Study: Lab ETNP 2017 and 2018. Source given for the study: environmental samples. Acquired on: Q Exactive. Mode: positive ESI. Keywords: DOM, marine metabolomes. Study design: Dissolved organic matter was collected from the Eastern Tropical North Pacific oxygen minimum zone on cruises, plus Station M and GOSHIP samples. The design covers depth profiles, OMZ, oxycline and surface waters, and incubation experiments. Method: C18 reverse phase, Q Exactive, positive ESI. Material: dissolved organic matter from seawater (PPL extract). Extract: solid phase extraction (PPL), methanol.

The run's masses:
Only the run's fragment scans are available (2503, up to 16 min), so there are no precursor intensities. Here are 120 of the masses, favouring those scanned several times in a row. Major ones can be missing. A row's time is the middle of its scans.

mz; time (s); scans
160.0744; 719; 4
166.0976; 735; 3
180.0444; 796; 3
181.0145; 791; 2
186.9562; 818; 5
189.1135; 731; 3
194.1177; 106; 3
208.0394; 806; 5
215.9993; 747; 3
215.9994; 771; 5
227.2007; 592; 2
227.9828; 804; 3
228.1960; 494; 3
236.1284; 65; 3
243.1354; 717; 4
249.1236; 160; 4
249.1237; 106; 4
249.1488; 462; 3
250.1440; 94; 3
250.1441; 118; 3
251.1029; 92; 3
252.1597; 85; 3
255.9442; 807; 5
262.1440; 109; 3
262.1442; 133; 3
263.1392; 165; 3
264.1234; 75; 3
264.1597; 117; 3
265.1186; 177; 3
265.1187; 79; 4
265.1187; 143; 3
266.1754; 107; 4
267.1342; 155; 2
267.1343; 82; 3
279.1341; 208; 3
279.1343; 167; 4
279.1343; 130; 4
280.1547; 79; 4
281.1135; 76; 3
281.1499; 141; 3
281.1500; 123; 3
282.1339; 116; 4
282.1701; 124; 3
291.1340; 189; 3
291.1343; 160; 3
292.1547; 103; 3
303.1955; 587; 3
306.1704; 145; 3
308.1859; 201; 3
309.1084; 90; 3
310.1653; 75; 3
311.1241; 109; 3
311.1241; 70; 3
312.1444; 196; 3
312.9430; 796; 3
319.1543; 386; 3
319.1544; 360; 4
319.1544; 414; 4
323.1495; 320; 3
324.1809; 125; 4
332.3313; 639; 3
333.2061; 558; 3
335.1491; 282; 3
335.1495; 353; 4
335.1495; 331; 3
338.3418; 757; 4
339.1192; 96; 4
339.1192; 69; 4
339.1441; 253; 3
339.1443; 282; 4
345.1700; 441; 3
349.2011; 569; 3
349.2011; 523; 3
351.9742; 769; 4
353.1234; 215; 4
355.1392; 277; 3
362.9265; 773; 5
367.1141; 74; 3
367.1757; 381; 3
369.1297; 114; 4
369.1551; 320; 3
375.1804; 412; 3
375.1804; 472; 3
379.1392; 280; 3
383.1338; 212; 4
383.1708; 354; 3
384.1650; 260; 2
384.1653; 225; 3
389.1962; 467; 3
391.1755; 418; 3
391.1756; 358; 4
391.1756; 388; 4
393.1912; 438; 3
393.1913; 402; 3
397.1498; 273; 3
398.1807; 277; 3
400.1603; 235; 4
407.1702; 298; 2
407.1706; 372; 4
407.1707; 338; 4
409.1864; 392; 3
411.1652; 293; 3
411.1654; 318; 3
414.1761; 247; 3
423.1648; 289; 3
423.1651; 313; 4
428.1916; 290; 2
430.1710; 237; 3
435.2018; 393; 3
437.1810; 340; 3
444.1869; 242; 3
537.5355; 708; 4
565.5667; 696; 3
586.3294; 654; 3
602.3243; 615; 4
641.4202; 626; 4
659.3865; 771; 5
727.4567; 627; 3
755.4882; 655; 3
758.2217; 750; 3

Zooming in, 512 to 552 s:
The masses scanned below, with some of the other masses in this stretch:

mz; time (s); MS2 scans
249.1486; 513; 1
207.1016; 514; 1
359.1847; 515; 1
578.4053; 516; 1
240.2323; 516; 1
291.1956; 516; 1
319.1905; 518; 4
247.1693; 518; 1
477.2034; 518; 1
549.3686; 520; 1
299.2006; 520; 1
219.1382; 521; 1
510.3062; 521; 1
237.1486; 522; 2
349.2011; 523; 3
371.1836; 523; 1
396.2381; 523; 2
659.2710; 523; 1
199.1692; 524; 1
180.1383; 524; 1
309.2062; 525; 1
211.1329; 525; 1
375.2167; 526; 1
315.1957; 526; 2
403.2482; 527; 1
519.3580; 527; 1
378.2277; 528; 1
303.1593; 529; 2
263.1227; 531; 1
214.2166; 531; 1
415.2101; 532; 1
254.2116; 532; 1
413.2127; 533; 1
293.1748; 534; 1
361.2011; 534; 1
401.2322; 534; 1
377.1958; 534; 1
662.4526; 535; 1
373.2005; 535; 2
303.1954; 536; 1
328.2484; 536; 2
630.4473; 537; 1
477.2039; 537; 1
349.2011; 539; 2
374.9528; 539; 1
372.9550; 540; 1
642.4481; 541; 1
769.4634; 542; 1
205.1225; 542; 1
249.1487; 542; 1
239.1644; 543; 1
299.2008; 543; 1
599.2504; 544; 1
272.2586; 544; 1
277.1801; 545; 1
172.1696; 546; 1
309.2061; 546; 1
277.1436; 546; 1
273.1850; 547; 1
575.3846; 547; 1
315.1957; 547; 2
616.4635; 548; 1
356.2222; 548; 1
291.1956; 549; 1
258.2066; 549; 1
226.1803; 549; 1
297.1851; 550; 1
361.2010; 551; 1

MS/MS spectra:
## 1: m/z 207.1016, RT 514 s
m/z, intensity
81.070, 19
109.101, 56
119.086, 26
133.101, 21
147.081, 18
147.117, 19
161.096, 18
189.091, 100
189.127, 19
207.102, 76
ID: C12H15O3+; most likely C12H14O3 as [M+H]+. No structure assigned.
Peaks: 207.102: C12H15O3+ precursor; 189.091: C12H13O2+ (loss of H2O); 161.096: C11H13O+ (loss of CH2O2); 147.081: C10H11O+ (loss of C2H4O2); 119.086: C9H11+ (loss of C3H4O3); 109.101: C8H13+ (loss of C4H2O3); 81.070: C6H9+ (loss of C6H6O3)

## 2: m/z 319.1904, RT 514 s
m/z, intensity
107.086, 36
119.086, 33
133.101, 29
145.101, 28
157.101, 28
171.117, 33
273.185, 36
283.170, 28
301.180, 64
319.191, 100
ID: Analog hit: parthenolide | C=C1C(=O)OC2C1CCC(C)=CCCC1(C)OC21 | [M+H]+ | delta +70.0419 | +C4H6O. Likely C19H26O4, observed as [M+H]+. The link is tentative.
Peaks: 319.191: C19H27O4+ precursor; 301.180: C19H25O3+ (loss of H2O); 283.170: C19H23O2+ (loss of 2 H2O); 273.185: C18H25O2+ (loss of CH2O2); 171.117: C13H15+ (loss of C6H12O4); 157.101: C12H13+ (loss of C7H14O4); 119.086: C9H11+; 107.086: C8H11+

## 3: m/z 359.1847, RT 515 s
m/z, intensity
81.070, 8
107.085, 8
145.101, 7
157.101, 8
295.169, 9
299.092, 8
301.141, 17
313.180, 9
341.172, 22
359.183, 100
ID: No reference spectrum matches. No confident formula. Neutral losses: CH2O2 to 313.180, CH2O2 + H2O to 295.169. Small ions: 157.101 C12H13+, 107.085 C8H11+, 81.070 C6H9+.

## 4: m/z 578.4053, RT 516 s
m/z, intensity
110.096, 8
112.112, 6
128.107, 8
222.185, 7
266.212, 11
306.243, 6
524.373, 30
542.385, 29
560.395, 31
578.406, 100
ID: The ion is C33H56NO7+.
Peaks: 578.406: C33H56NO7+ precursor; 560.395: C33H54NO6+ (loss of H2O); 542.385: C33H52NO5+ (loss of 2 H2O); 524.373: C33H50NO4+ (loss of 3 H2O); 306.243: C19H32NO2+; 266.212: C16H28NO2+; 222.185: C14H24NO+; 128.107: C7H14NO+; 112.112: C7H14N+; 110.096: C7H12N+

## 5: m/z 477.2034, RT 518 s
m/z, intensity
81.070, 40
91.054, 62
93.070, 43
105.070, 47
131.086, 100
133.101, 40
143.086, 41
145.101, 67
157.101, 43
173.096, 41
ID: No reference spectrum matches. Ranked ion formulas (unconfirmed): C25H34O7P+ 0.28. Small ions: 157.101 C12H13+, 143.086 C11H11+, 131.086 C10H11+, 105.070 C8H9+, 93.070 C7H9+, 91.054 C7H7+, 81.070 C6H9+. Possible markers: 91.054 (benzyl or tropylium).

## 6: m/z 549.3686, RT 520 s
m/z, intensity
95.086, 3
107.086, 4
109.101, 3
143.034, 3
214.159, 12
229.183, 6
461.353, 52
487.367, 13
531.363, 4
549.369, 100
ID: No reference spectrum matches. Ranked ion formulas (unconfirmed): C34H49N2O4+ 0.55. The first would be C34H48N2O4 as [M+H]+. Under C34H49N2O4+: assigned product ions: 461.353 C31H45N2O+, 214.159 C15H20N+, 143.034 C6H7O4+, 109.101 C8H13+, 107.086 C8H11+, 95.086 C7H11+.

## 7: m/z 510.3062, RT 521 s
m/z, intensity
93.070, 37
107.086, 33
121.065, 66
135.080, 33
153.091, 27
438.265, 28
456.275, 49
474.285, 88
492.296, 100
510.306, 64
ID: The ion is C27H44NO8+.
Peaks: 510.306: C27H44NO8+ precursor; 492.296: C27H42NO7+ (loss of H2O); 474.285: C27H40NO6+ (loss of 2 H2O); 456.275: C27H38NO5+ (loss of 3 H2O); 438.265: C27H36NO4+; 153.091: C9H13O2+; 135.080: C9H11O+; 121.065: C8H9O+; 107.086: C8H11+; 93.070: C7H9+

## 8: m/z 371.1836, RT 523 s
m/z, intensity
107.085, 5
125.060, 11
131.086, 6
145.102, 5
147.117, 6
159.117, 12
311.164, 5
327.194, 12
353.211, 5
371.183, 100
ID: C20H28NaO5+; most likely C20H28O5 as [M+Na]+. No structure assigned. This ion alone may not settle the call.
Peaks: 371.183: C20H28NaO5+ precursor; 327.194: C19H28NaO3+ (loss of CO2); 311.164: C20H23O3+; 159.117: C12H15+; 147.117: C11H15+; 131.086: C10H11+; 125.060: C7H9O2+; 107.085: C8H11+

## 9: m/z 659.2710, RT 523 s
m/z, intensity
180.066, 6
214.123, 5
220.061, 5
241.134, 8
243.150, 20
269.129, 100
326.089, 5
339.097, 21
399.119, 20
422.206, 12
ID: C35H39N4O9+; most likely C35H38N4O9 as [M+H]+. No structure assigned. Likely class: Tetrapyrroles and derivatives.
Peaks: 422.206: C21H30N2O7+•; 399.119: C20H19N2O7+; 339.097: C18H15N2O5+; 269.129: C16H17N2O2+; 243.150: C15H19N2O+; 241.134: C15H17N2O+; 220.061: C11H10NO4+; 214.123: C14H16NO+; 180.066: C9H10NO3+

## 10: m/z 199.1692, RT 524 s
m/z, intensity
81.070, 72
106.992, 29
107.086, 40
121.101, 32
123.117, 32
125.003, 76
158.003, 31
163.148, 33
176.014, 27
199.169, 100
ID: C12H23O2+; most likely C12H22O2 as [M+H]+. No structure assigned.
Peaks: 199.169: C12H23O2+ precursor; 163.148: C12H19+ (loss of 2 H2O); 123.117: C9H15+ (loss of C3H8O2); 121.101: C9H13+; 107.086: C8H11+; 81.070: C6H9+ (loss of C6H14O2)

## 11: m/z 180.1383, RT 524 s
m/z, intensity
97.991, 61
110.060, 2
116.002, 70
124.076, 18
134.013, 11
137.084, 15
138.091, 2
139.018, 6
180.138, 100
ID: The ion is C11H18NO+. Much of the strong signal is not assigned to this ion.

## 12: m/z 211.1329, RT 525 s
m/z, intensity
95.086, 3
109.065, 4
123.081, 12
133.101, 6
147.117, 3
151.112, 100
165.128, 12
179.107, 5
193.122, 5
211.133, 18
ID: The ion is C12H19O3+.
Peaks: 211.133: C12H19O3+ precursor; 193.122: C12H17O2+ (loss of H2O); 179.107: C11H15O2+ (loss of CH4O); 165.128: C11H17O+ (loss of CH2O2); 151.112: C10H15O+ (loss of C2H4O2); 123.081: C8H11O+ (loss of C4H8O2)

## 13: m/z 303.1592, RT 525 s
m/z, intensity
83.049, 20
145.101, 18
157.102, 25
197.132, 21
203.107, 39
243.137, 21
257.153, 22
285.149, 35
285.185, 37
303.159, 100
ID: Tentative composition C18H23O4+.
Peaks: 303.159: C18H23O4+ precursor; 285.149: C18H21O3+ (loss of H2O); 257.153: C17H21O2+ (loss of CH2O2); 243.137: C16H19O2+ (loss of C2H4O2); 203.107: C13H15O2+ (loss of C5H8O2); 197.132: C15H17+ (loss of C3H6O4); 157.102: C12H13+ (loss of C6H10O4); 83.049: C5H7O+

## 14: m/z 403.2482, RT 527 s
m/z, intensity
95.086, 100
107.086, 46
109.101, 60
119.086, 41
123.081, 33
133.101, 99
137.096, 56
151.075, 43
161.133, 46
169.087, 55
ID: The ion is C24H35O5+.
Peaks: 169.087: C9H13O3+; 161.133: C12H17+; 151.075: C9H11O2+; 137.096: C9H13O+; 123.081: C8H11O+; 119.086: C9H11+; 109.101: C8H13+; 107.086: C8H11+; 95.086: C7H11+

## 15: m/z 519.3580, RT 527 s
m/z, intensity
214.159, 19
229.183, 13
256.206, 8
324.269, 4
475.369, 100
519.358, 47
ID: C33H47N2O3+; most likely C33H46N2O3 as [M+H]+. No structure assigned.
Peaks: 519.358: C33H47N2O3+ precursor; 475.369: C32H47N2O+ (loss of CO2); 324.269: C23H34N+ (loss of C10H13NO3); 256.206: C18H26N+; 229.183: C16H23N+•; 214.159: C15H20N+

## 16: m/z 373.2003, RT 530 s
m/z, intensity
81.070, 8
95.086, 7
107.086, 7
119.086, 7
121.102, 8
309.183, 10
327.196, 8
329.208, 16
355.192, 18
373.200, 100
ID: The ion is C22H29O5+. This scan alone may not settle the call.
Peaks: 373.200: C22H29O5+ precursor; 355.192: C22H27O4+ (loss of H2O); 327.196: C21H27O3+ (loss of CH2O2); 121.102: C9H13+; 119.086: C9H11+; 107.086: C8H11+; 95.086: C7H11+; 81.070: C6H9+

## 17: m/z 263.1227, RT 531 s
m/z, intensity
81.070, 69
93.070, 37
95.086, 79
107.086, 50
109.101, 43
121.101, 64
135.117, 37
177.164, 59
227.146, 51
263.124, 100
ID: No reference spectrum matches. No confident formula. Neutral losses: HCl to 227.146. Small ions: 135.117 C10H15+, 121.101 C9H13+, 109.101 C8H13+, 107.086 C8H11+, 95.086 C7H11+, 93.070 C7H9+, 81.070 C6H9+.

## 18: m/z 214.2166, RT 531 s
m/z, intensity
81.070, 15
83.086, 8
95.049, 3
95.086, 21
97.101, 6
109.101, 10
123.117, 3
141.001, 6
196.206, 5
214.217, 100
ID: C13H28NO+; most likely C13H27NO as [M+H]+. No structure assigned.
Peaks: 214.217: C13H28NO+ precursor; 196.206: C13H26N+ (loss of H2O); 109.101: C8H13+; 97.101: C7H13+ (loss of C6H15NO); 95.086: C7H11+; 83.086: C6H11+ (loss of C7H17NO); 81.070: C6H9+
Chance of each structure for C13H27NO [M+H]+: 2-aminotridec-4-en-1-ol, CCCCCCCCC=CCC(N)CO 0.23; 13-aminotridecan-2-one, CC(=O)CCCCCCCCCCCN 0.13; 11-(oxiran-2-yl)undecan-1-amine, NCCCCCCCCCCCC1CO1 0.08; other 0.56

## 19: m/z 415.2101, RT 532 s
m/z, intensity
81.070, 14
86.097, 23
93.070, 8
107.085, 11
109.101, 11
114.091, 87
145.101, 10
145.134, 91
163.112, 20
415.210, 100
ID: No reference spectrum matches. Ranked ion formulas (unconfirmed): C20H27N6O4+ 0.09. Small ions: 163.112 C11H15O+, 145.134 C7H17N2O+, 114.091 C6H12NO+, 109.101 C8H13+, 107.085 C8H11+, 93.070 C7H9+, 86.097 C5H12N+, 81.070 C6H9+. Possible markers: 86.097 (leucine or isoleucine immonium).

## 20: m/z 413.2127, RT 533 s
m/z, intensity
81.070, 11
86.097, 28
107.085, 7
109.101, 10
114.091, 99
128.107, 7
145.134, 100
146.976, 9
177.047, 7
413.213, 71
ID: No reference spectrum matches. No confident formula. Small ions: 145.134 C7H17N2O+, 128.107 C7H14NO+, 114.091 C6H12NO+, 109.101 C8H13+, 107.085 C8H11+, 86.097 C5H12N+, 81.070 C6H9+. Possible markers: 86.097 (leucine or isoleucine immonium).

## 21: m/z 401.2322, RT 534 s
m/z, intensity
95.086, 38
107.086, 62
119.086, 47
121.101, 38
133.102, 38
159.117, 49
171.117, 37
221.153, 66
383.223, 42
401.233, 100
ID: The ion is C24H33O5+.
Peaks: 401.233: C24H33O5+ precursor; 383.223: C24H31O4+ (loss of H2O); 221.153: C14H21O2+ (loss of C10H12O3); 171.117: C13H15+; 159.117: C12H15+; 121.101: C9H13+; 119.086: C9H11+; 107.086: C8H11+; 95.086: C7H11+

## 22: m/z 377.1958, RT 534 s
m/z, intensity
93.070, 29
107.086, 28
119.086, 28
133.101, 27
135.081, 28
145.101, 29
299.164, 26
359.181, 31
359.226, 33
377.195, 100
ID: C21H29O6+; most likely C21H28O6 as [M+H]+. No structure assigned.
Peaks: 377.195: C21H29O6+ precursor; 299.164: C19H23O3+ (loss of C2H6O3); 135.081: C9H11O+; 119.086: C9H11+; 107.086: C8H11+; 93.070: C7H9+

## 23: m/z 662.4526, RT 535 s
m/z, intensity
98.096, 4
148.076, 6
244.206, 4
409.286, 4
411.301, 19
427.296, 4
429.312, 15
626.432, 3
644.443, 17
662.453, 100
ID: Tentative composition C40H60N3O5+.
Peaks: 662.453: C40H60N3O5+ precursor; 644.443: C40H58N3O4+ (loss of H2O); 626.432: C40H56N3O3+ (loss of 2 H2O); 429.312: C26H41N2O3+; 427.296: C26H39N2O3+; 411.301: C26H39N2O2+; 409.286: C26H37N2O2+; 244.206: C17H26N+; 148.076: C9H10NO+; 98.096: C6H12N+

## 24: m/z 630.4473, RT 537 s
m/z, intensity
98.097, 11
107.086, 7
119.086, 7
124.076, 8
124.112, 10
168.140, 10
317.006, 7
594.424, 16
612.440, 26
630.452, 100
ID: Tentative composition C36H60N3O6+.

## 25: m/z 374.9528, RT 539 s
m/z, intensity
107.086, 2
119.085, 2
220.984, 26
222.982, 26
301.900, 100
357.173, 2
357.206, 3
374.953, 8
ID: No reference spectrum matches. Ranked ion formulas (unconfirmed): C16H9BrClN2O2+ 0.24.

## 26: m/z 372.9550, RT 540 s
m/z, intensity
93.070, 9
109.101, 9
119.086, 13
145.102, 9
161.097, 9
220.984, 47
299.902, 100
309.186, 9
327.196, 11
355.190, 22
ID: C13H15Br2N2O+; most likely C13H14Br2N2O as [M+H]+. No structure assigned. Likely class: Indoles and derivatives.
Peaks: 299.902: C10H8Br2N+ (loss of C3H7NO); 220.984: C10H8BrN+•; 161.097: C11H13O+; 119.086: C9H11+; 109.101: C8H13+; 93.070: C7H9+

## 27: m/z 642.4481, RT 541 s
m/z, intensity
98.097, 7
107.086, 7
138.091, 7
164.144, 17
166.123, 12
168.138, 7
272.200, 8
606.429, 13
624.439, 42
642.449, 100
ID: Tentative composition C37H60N3O6+.
Peaks: 642.449: C37H60N3O6+ precursor; 624.439: C37H58N3O5+ (loss of H2O); 606.429: C37H56N3O4+ (loss of 2 H2O); 272.200: C18H26NO+; 168.138: C10H18NO+; 166.123: C10H16NO+; 164.144: C11H18N+; 138.091: C8H12NO+; 107.086: C8H11+; 98.097: C6H12N+

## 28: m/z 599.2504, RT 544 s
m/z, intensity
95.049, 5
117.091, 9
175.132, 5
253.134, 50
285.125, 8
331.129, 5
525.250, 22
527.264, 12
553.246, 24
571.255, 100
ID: The ion is C33H35N4O7+. Likely class: Tetrapyrroles and derivatives.
Peaks: 571.255: C32H35N4O6+ (loss of CO); 553.246: C32H33N4O5+ (loss of CH2O2); 525.250: C31H33N4O4+ (loss of C2H2O3); 331.129: C17H19N2O5+; 253.134: C16H17N2O+; 175.132: C9H19O3+; 117.091: C6H13O2+; 95.049: C6H7O+

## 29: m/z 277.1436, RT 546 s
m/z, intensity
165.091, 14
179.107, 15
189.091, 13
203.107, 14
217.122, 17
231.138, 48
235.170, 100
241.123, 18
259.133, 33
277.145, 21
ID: The ion is C16H21O4+.
Peaks: 277.145: C16H21O4+ precursor; 259.133: C16H19O3+ (loss of H2O); 241.123: C16H17O2+ (loss of 2 H2O); 231.138: C15H19O2+ (loss of CH2O2); 217.122: C14H17O2+ (loss of C2H4O2); 203.107: C13H15O2+ (loss of C3H6O2); 189.091: C12H13O2+ (loss of C4H8O2); 179.107: C11H15O2+ (loss of C5H6O2); 165.091: C10H13O2+ (loss of C6H8O2)

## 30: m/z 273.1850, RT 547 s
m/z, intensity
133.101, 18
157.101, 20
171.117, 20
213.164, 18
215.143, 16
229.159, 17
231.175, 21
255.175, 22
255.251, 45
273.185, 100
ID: The ion is C18H25O2+.
Peaks: 273.185: C18H25O2+ precursor; 255.175: C18H23O+ (loss of H2O); 231.175: C16H23O+ (loss of C2H2O); 229.159: C16H21O+ (loss of C2H4O); 215.143: C15H19O+ (loss of C3H6O); 213.164: C16H21+ (loss of C2H4O2); 171.117: C13H15+ (loss of C5H10O2); 157.101: C12H13+ (loss of C6H12O2)

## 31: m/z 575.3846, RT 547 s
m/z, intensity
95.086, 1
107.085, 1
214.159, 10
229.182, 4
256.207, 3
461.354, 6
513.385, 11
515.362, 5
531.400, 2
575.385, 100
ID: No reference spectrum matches. Ranked ion formulas (unconfirmed): C36H51N2O4+ 0.35. Small ions: 107.085 C8H11+, 95.086 C7H11+.

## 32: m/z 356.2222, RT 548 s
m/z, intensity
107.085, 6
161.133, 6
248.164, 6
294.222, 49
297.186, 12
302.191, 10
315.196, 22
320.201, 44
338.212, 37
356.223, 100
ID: The ion is C22H30NO3+.
Peaks: 356.223: C22H30NO3+ precursor; 338.212: C22H28NO2+ (loss of H2O); 320.201: C22H26NO+ (loss of 2 H2O); 315.196: C20H27O3+ (loss of C2H3N); 302.191: C22H24N+ (loss of 3 H2O); 297.186: C20H25O2+ (loss of C2H5NO); 294.222: C21H28N+ (loss of CH2O3); 248.164: C15H22NO2+ (loss of C7H8O); 161.133: C12H17+ (loss of C10H13NO3); 107.085: C8H11+

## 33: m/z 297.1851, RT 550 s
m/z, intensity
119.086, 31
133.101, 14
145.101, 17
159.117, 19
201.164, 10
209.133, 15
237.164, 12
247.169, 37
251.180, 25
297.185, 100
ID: The ion is C20H25O2+.
Peaks: 297.185: C20H25O2+ precursor; 251.180: C19H23+ (loss of CH2O2); 247.169: C16H23O2+ (loss of C4H2); 237.164: C18H21+ (loss of C2H4O2); 209.133: C16H17+ (loss of C4H8O2); 201.164: C15H21+ (loss of C5H4O2); 159.117: C12H15+ (loss of C8H10O2); 119.086: C9H11+ (loss of C11H14O2)

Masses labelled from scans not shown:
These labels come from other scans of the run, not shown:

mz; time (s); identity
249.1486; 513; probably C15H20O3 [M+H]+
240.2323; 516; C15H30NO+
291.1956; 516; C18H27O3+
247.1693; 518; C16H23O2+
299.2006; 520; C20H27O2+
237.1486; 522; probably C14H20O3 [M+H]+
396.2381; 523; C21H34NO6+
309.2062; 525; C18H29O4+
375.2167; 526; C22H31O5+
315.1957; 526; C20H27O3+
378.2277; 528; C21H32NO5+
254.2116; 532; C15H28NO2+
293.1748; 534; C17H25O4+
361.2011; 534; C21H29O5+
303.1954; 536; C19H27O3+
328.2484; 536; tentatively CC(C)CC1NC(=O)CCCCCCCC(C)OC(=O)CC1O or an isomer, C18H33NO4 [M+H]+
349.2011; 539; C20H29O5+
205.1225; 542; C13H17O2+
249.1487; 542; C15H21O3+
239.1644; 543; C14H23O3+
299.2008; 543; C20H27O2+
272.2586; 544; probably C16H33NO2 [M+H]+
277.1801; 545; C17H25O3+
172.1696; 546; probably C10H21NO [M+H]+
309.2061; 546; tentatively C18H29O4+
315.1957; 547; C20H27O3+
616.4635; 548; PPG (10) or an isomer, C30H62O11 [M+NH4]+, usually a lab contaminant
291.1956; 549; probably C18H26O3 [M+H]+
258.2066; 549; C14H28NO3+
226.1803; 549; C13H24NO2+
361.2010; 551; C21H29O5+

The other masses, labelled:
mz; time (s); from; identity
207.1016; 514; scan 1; probably C12H14O3 [M+H]+
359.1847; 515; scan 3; unknown
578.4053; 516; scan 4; C33H56NO7+
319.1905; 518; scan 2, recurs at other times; probably C19H26O4 [M+H]+ (perhaps background, or a peak's tail)
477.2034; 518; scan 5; unknown
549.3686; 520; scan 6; unknown
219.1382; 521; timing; probably [M+H-H2O]+ of the molecule that gives 237.1486 (C14H20O3)
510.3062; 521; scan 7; C27H44NO8+
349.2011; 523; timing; probably [M+H]+ of the molecule that gives 371.1836 (C20H28O5)
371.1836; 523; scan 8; probably C20H28O5 [M+Na]+
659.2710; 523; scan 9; probably C35H38N4O9 [M+H]+
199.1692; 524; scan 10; probably C12H22O2 [M+H]+
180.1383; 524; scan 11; probably C11H18NO+ (the spectrum may be mixed)
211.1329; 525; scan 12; C12H19O3+
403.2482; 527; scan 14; C24H35O5+
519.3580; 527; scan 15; probably C33H46N2O3 [M+H]+
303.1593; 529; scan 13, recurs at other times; tentatively C18H23O4+ (perhaps background, or a peak's tail)
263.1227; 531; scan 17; unknown
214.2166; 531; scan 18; probably C13H27NO [M+H]+
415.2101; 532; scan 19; unknown
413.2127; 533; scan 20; unknown
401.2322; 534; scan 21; C24H33O5+
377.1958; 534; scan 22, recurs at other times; probably C21H28O6 [M+H]+ (perhaps background, or a peak's tail)
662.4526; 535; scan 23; tentatively C40H60N3O5+
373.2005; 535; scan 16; probably C22H29O5+
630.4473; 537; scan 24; tentatively C36H60N3O6+
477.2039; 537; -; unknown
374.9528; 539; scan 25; unknown
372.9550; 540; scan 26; probably C13H14Br2N2O [M+H]+
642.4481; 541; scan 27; tentatively C37H60N3O6+
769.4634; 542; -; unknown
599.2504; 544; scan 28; C33H35N4O7+
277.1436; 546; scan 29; C16H21O4+
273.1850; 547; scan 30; C18H25O2+
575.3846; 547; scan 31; unknown
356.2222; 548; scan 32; C22H30NO3+
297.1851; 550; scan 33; C20H25O2+

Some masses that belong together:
- At 522 s, 2 masses probably come from one molecule, C14H20O3: 237.1486 [M+H]+ and 219.1382 [M+H-H2O]+.
- At 523 s, 2 masses probably come from one molecule, C20H28O5: 371.1836 [M+Na]+ and 349.2011 [M+H]+.